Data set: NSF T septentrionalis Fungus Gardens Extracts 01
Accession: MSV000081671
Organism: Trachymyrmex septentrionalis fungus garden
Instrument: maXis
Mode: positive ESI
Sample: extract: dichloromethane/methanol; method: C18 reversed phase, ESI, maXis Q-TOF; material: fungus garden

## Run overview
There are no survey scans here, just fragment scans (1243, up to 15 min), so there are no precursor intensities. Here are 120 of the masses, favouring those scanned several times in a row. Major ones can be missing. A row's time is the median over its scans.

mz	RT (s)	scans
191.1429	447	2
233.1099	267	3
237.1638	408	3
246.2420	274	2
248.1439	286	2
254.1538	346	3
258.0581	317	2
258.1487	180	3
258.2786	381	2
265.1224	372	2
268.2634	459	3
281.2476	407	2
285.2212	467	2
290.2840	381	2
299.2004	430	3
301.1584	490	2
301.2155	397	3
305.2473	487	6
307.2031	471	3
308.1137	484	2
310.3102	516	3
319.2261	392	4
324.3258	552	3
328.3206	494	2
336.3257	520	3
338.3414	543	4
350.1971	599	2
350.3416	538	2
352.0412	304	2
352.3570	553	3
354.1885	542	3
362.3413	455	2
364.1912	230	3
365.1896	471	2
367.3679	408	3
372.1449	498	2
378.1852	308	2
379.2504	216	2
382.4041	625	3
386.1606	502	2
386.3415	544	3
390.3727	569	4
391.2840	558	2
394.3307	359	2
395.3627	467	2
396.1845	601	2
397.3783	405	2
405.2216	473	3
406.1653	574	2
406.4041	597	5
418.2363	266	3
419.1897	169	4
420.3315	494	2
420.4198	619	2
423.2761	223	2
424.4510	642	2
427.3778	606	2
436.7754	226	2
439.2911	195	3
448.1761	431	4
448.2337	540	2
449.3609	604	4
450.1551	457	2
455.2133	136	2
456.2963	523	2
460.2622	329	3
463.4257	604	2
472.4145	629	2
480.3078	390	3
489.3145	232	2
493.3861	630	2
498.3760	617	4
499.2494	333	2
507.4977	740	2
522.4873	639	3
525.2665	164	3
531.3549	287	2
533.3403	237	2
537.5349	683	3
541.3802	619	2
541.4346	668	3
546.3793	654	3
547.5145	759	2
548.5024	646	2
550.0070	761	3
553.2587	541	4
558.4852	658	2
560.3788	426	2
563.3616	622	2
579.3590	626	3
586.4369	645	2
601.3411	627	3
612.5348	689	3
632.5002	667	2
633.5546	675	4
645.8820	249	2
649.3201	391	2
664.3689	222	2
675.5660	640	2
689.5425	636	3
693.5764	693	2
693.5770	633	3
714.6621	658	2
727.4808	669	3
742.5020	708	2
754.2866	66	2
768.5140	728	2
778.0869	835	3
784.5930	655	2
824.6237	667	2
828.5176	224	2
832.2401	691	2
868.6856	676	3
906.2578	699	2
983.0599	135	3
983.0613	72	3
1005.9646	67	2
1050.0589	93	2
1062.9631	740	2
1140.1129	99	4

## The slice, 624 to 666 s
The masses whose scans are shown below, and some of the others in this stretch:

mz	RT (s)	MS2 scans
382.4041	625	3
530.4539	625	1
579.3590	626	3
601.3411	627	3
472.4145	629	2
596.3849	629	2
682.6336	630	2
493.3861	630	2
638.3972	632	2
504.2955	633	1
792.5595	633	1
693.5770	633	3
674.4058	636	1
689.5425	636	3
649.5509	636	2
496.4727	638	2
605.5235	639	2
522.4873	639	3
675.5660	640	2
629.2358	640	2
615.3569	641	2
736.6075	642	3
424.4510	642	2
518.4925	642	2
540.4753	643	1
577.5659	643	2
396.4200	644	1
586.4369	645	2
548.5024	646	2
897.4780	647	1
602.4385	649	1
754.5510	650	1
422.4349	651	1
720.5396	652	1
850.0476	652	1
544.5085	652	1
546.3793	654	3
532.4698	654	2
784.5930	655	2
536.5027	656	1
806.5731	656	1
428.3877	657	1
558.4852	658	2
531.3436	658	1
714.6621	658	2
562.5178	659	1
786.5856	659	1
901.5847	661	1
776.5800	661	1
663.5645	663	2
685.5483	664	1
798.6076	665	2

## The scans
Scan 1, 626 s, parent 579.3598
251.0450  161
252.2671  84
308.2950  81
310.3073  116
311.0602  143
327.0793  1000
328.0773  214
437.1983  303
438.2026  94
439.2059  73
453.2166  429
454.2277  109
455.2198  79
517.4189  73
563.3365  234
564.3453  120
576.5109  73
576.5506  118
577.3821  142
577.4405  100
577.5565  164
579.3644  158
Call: Tentative composition C36H52O4P+.

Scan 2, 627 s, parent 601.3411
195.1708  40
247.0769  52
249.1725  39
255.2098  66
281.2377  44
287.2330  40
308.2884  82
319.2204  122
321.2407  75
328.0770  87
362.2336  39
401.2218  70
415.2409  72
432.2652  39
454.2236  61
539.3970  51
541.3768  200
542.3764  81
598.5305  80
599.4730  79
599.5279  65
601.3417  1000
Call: Tentative composition C36H51NaO4P+. This ion alone may not settle the call.

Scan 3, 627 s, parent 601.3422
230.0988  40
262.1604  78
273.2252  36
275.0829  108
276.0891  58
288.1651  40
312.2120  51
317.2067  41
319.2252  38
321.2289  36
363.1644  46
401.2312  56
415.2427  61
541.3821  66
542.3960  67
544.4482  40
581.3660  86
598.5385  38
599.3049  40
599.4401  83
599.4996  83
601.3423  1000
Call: Ion formula C36H51NaO4P+; adduct and structure open. This ion alone may not settle the call.

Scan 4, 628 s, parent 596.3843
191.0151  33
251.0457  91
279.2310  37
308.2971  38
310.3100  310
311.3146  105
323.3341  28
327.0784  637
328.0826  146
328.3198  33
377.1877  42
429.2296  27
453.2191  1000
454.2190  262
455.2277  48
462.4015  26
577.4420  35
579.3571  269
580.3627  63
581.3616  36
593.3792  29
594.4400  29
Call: Ion formula C36H55NO4P+; adduct and structure open. (p = 0.93)

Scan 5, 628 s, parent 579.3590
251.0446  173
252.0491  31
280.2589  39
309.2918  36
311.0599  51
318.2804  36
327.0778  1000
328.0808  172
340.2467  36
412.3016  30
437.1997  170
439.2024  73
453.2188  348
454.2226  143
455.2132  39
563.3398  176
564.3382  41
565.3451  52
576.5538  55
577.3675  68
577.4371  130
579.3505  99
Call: Tentative composition C36H52O4P+. (p = 0.62)

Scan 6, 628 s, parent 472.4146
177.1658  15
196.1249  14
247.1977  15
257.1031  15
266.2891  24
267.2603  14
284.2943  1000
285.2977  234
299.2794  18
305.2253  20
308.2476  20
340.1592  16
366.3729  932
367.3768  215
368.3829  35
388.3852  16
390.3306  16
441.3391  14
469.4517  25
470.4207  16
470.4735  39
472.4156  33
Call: Tentative formulas, best first: C31H54NO2+, score 0.61. If right, neutral C31H53NO2, [M+H]+. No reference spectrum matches.

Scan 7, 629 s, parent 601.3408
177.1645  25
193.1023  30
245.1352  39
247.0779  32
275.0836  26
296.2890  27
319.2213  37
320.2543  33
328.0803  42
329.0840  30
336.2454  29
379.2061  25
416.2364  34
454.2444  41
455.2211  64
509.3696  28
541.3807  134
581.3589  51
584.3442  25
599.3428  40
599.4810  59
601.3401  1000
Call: Tentative composition C36H51NaO4P+. This ion alone may not settle the call.

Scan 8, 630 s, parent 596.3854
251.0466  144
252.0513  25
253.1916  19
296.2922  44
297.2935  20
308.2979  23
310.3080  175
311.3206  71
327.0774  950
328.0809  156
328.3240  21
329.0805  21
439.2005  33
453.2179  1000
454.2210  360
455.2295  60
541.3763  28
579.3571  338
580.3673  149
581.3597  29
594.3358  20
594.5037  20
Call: Precursor loses NH3 to 579.3571. C36H55NO4P+; most likely C36H51O4P as [M+NH4]+. No structure assigned. (p = 0.88).
Possible structures for C36H51O4P [M+NH4]+ (probability): bis(4-nonylphenyl) phenyl phosphate, CCCCCCCCCc1ccc(OP(=O)(Oc2ccccc2)Oc2ccc(CCCCCCCCC)cc2)cc1, p=0.07; bis(2-nonylphenyl) phenyl phosphate, CCCCCCCCCc1ccccc1OP(=O)(Oc1ccccc1)Oc1ccccc1CCCCCCCCC, p=0.07; something else, p=0.86

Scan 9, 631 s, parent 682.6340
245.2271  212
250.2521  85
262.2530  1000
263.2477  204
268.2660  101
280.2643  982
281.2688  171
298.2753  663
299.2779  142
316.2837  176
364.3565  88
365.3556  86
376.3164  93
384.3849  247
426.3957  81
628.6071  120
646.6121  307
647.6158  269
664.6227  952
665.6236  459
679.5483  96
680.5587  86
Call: C42H84NO5+; most likely C42H83NO5 as [M+H]+. No structure assigned. (p = 0.97) Class: Sphingolipids.

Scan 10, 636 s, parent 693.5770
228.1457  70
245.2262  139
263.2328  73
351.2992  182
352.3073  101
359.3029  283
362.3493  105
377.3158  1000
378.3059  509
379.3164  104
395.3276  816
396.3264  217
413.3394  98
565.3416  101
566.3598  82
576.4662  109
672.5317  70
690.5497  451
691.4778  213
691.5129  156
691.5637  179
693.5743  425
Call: Tentative composition C41H77N2O6+. This ion alone may not settle the call. (p = 0.55)

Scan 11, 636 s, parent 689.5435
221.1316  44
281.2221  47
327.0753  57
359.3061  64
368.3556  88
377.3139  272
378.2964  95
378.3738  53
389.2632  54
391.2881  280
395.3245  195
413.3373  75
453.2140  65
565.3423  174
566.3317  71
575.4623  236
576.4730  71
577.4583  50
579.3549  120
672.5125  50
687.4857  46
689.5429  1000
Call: Tentative composition C39H74N2NaO6+. This ion alone may not settle the call. (p = 0.67)

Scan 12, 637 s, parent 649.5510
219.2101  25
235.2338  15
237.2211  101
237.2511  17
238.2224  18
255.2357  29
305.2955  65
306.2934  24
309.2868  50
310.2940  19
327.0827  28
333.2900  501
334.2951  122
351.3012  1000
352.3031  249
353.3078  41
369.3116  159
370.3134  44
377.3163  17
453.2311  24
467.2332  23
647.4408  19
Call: C39H73N2O5+; most likely C39H72N2O5 as [M+H]+. No structure assigned. (p = 0.82)

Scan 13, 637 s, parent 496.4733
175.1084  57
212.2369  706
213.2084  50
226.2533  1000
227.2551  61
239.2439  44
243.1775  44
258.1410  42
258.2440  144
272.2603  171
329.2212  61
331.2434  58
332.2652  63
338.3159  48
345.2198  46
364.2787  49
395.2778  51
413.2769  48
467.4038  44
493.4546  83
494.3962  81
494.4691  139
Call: Tentative formulas, best first: C31H62NO3+, score 0.21. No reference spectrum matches.

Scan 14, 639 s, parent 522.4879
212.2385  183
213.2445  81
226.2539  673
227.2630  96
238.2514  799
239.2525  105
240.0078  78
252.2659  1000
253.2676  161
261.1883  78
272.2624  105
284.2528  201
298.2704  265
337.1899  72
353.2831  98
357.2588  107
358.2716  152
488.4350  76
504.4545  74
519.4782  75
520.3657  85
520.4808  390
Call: Tentative composition C33H64NO3+. This scan alone may not settle the call. Much of the strong signal is not assigned to this ion.

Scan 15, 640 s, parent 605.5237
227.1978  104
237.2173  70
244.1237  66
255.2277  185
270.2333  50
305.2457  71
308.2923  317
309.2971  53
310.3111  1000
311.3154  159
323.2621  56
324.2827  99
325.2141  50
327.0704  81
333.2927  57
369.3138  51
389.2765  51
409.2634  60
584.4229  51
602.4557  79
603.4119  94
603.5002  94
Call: Tentative composition C37H69N2O4+. (p = 0.54)

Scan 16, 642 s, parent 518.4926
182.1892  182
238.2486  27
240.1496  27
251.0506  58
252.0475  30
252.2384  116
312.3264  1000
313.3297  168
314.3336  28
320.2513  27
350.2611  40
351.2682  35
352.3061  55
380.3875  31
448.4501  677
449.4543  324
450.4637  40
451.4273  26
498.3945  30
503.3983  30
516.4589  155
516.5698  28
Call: Tentative composition C34H64NO2+. This scan alone may not settle the call. (p = 0.80)

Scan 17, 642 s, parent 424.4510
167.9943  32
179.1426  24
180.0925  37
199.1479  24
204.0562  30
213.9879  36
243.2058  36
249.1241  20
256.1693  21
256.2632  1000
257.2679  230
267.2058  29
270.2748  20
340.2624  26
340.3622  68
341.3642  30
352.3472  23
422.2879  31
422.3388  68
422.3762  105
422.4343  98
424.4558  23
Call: C28H58NO+; most likely C28H57NO as [M+H]+. No structure assigned. (p = 0.85).
Possible structures for C28H57NO [M+H]+ (probability): N-dodecylhexadecanamide, CCCCCCCCCCCCCCCC(=O)NCCCCCCCCCCCC, p=0.20; something else, p=0.80

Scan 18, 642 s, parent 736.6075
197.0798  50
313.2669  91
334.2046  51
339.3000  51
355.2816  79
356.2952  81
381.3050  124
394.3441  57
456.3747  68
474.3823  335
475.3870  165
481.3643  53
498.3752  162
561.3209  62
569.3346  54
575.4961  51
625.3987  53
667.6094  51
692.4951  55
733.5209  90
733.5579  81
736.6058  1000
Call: Tentative composition C44H82NO7+. This scan alone may not settle the call.

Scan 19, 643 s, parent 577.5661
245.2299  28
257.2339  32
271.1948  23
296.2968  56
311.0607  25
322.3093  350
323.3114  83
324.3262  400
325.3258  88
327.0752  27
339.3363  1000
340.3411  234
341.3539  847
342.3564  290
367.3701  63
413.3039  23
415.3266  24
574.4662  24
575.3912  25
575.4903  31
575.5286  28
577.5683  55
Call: C37H73N2O2+; most likely C37H72N2O2 as [M+H]+. No structure assigned. (p = 0.75).
Possible structures for C37H72N2O2 [M+H]+ (probability): CCCCCCC=CCCCCCCCC(=O)NCCCCCNC(=O)CCCCCCCCCCCCCCC (in silico), p=0.21; something else, p=0.79

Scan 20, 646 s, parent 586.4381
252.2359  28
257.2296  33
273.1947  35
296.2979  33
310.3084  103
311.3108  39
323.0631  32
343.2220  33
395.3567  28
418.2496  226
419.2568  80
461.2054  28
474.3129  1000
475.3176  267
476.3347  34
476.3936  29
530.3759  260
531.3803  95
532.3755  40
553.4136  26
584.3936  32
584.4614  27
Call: Precursor loses C4H8 to 530.3759. C36H61NO3P+; most likely C36H60NO3P as [M+H]+. No structure assigned. (p = 0.77). Class: Benzene and substituted derivatives. This scan alone may not settle the call.
Possible structures for C36H60NO3P [M+H]+ (probability): CCCCN(CCCC)P(=O)(Oc1ccc(C(C)(C)C)cc1C(C)(C)C)Oc1ccc(C(C)(C)C)cc1C(C)(C)C (in silico), p=0.09; CC(C)(C)c1cc(C(C)(C)C)c(OP(N)(=O)Oc2c(C(C)(C)C)cc(C(C)(C)C)cc2C(C)(C)C)c(C(C)(C)C)c1 (in silico), p=0.03; something else, p=0.88

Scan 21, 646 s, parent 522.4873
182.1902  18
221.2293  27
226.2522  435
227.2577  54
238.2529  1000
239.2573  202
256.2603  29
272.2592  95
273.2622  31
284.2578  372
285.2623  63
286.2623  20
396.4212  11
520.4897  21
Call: Tentative composition C33H64NO3+. This scan alone may not settle the call. (p = 0.70)

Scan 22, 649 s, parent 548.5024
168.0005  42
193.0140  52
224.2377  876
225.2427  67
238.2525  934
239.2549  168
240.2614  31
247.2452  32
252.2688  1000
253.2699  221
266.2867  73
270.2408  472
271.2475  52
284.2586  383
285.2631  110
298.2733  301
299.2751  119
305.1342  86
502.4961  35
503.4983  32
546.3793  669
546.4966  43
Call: A weak lead: Cer 35:3;O2, C35H65NO3, [M+H]+. This scan alone may not settle the call. (p = 0.54)

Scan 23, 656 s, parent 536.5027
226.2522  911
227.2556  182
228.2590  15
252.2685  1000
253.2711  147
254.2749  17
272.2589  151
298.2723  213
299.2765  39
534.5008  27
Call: Ion formula C34H66NO3+; adduct and structure open. (p = 0.99).
Possible structures for C34H65NO3 [M+H]+ (probability): 2-(hexadecanoylamino)octadec-4-enoic acid, CCCCCCCCCCCCCC=CCC(NC(=O)CCCCCCCCCCCCCCC)C(=O)O, p=0.28; N-[(1E,3E)-1,2-dihydroxyoctadeca-1,3-dienyl]hexadecanamide, CCCCCCCCCCCCCCC=CC(O)=C(O)NC(=O)CCCCCCCCCCCCCCC, p=0.04; CCCCCCCCC=CCCCCCCCC(=O)NC(CCCCCCCCCCCCCC)C(=O)O (in silico), p=0.03; something else, p=0.65

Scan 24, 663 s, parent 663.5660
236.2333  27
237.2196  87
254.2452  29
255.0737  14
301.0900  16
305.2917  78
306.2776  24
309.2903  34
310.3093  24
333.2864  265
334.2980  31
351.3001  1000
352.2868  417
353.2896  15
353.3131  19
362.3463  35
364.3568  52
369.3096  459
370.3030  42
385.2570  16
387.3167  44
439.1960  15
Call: Tentatively CCCCCCC=CCC=CCCCCCCCCCC(=O)OC(CCCCCC)CCCCCCC(=O)NC(CCCN)C(=O)O or a related isomer (C40H74N2O5, [M+H]+). (p = 0.51) Class: Carboxylic acids and derivatives.

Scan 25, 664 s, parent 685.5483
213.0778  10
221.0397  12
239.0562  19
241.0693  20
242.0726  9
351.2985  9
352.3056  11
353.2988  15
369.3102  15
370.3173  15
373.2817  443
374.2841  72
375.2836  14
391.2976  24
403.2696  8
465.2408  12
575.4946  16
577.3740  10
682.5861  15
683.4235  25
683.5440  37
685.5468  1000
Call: Elutes with scan 24, and together they fit one molecule, C40H74N2O5, as [M+H]+ there and [M+Na]+ here. That would make the ion C40H74N2NaO5+.
Possible structures for C40H74N2O5 [M+Na]+ (probability): Cepaciamide A, CCCCCCCCCCCCCC(CC(=O)NC1CCCNC1=O)OC(=O)C(O)CCC1CC1CCCCCCCCCCCC, p=0.15; CCCCCCCCCCCCCC(CC(=O)NC1CCCNC1=O)OC(=O)C(O)CCCCCCCCC1CC1CCCCCC, p=0.11; something else, p=0.74

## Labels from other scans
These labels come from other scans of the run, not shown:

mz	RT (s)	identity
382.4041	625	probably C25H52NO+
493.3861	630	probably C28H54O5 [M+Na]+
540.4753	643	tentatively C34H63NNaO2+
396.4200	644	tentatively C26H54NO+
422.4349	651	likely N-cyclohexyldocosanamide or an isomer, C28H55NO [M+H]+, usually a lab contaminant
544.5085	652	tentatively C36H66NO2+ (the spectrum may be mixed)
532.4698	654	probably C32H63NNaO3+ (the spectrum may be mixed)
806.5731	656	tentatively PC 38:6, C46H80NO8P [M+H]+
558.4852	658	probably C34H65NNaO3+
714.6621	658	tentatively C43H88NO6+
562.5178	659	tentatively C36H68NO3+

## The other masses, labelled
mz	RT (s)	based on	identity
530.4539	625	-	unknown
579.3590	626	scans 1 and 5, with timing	probably [M+H]+ of the molecule that gives 596.3849 (C36H51O4P)
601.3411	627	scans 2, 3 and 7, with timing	probably [M+Na]+ of the molecule that gives 596.3849 (C36H51O4P)
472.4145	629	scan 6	unknown
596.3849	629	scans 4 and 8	probably C36H51O4P [M+NH4]+
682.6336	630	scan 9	probably C42H83NO5 [M+H]+
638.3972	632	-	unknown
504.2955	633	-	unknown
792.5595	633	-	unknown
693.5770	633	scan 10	tentatively C41H77N2O6+
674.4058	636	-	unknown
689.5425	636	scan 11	tentatively C39H74N2NaO6+
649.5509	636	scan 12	probably C39H72N2O5 [M+H]+
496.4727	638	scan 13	unknown
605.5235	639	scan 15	tentatively C37H69N2O4+
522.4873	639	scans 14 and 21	tentatively C33H64NO3+ (the spectrum may be mixed)
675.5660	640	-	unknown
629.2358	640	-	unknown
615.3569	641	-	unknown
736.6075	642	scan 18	tentatively C44H82NO7+
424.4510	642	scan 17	probably C28H57NO [M+H]+
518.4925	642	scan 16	tentatively C34H64NO2+
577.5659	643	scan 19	probably C37H72N2O2 [M+H]+
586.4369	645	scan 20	probably C36H60NO3P [M+H]+
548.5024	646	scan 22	tentatively Cer 35:3;O2, C35H65NO3 [M+H]+
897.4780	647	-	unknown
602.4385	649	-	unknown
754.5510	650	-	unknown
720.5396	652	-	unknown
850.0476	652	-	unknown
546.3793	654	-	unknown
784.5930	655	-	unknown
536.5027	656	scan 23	C34H66NO3+
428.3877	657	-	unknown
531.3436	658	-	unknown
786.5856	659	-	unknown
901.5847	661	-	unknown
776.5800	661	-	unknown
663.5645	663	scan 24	tentatively CCCCCCC=CCC=CCCCCCCCCCC(=O)OC(CCCCCC)CCCCCCC(=O)NC(CCCN)C(=O)O or an isomer, C40H74N2O5 [M+H]+
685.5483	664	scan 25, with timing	probably [M+Na]+ of the molecule that gives 663.5645 (C40H74N2O5)
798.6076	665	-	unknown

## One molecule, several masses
- At 629 s, 3 masses probably come from one molecule, C36H51O4P: 596.3849 [M+NH4]+, 579.3590 [M+H]+ and 601.3411 [M+Na]+.
- At 663 s, 2 masses probably come from one molecule, tentatively CCCCCCC=CCC=CCCCCCCCCCC(=O)OC(CCCCCC)CCCCCCC(=O)NC(CCCN)C(=O)O or an isomer (C40H74N2O5): 663.5645 [M+H]+ and 685.5483 [M+Na]+.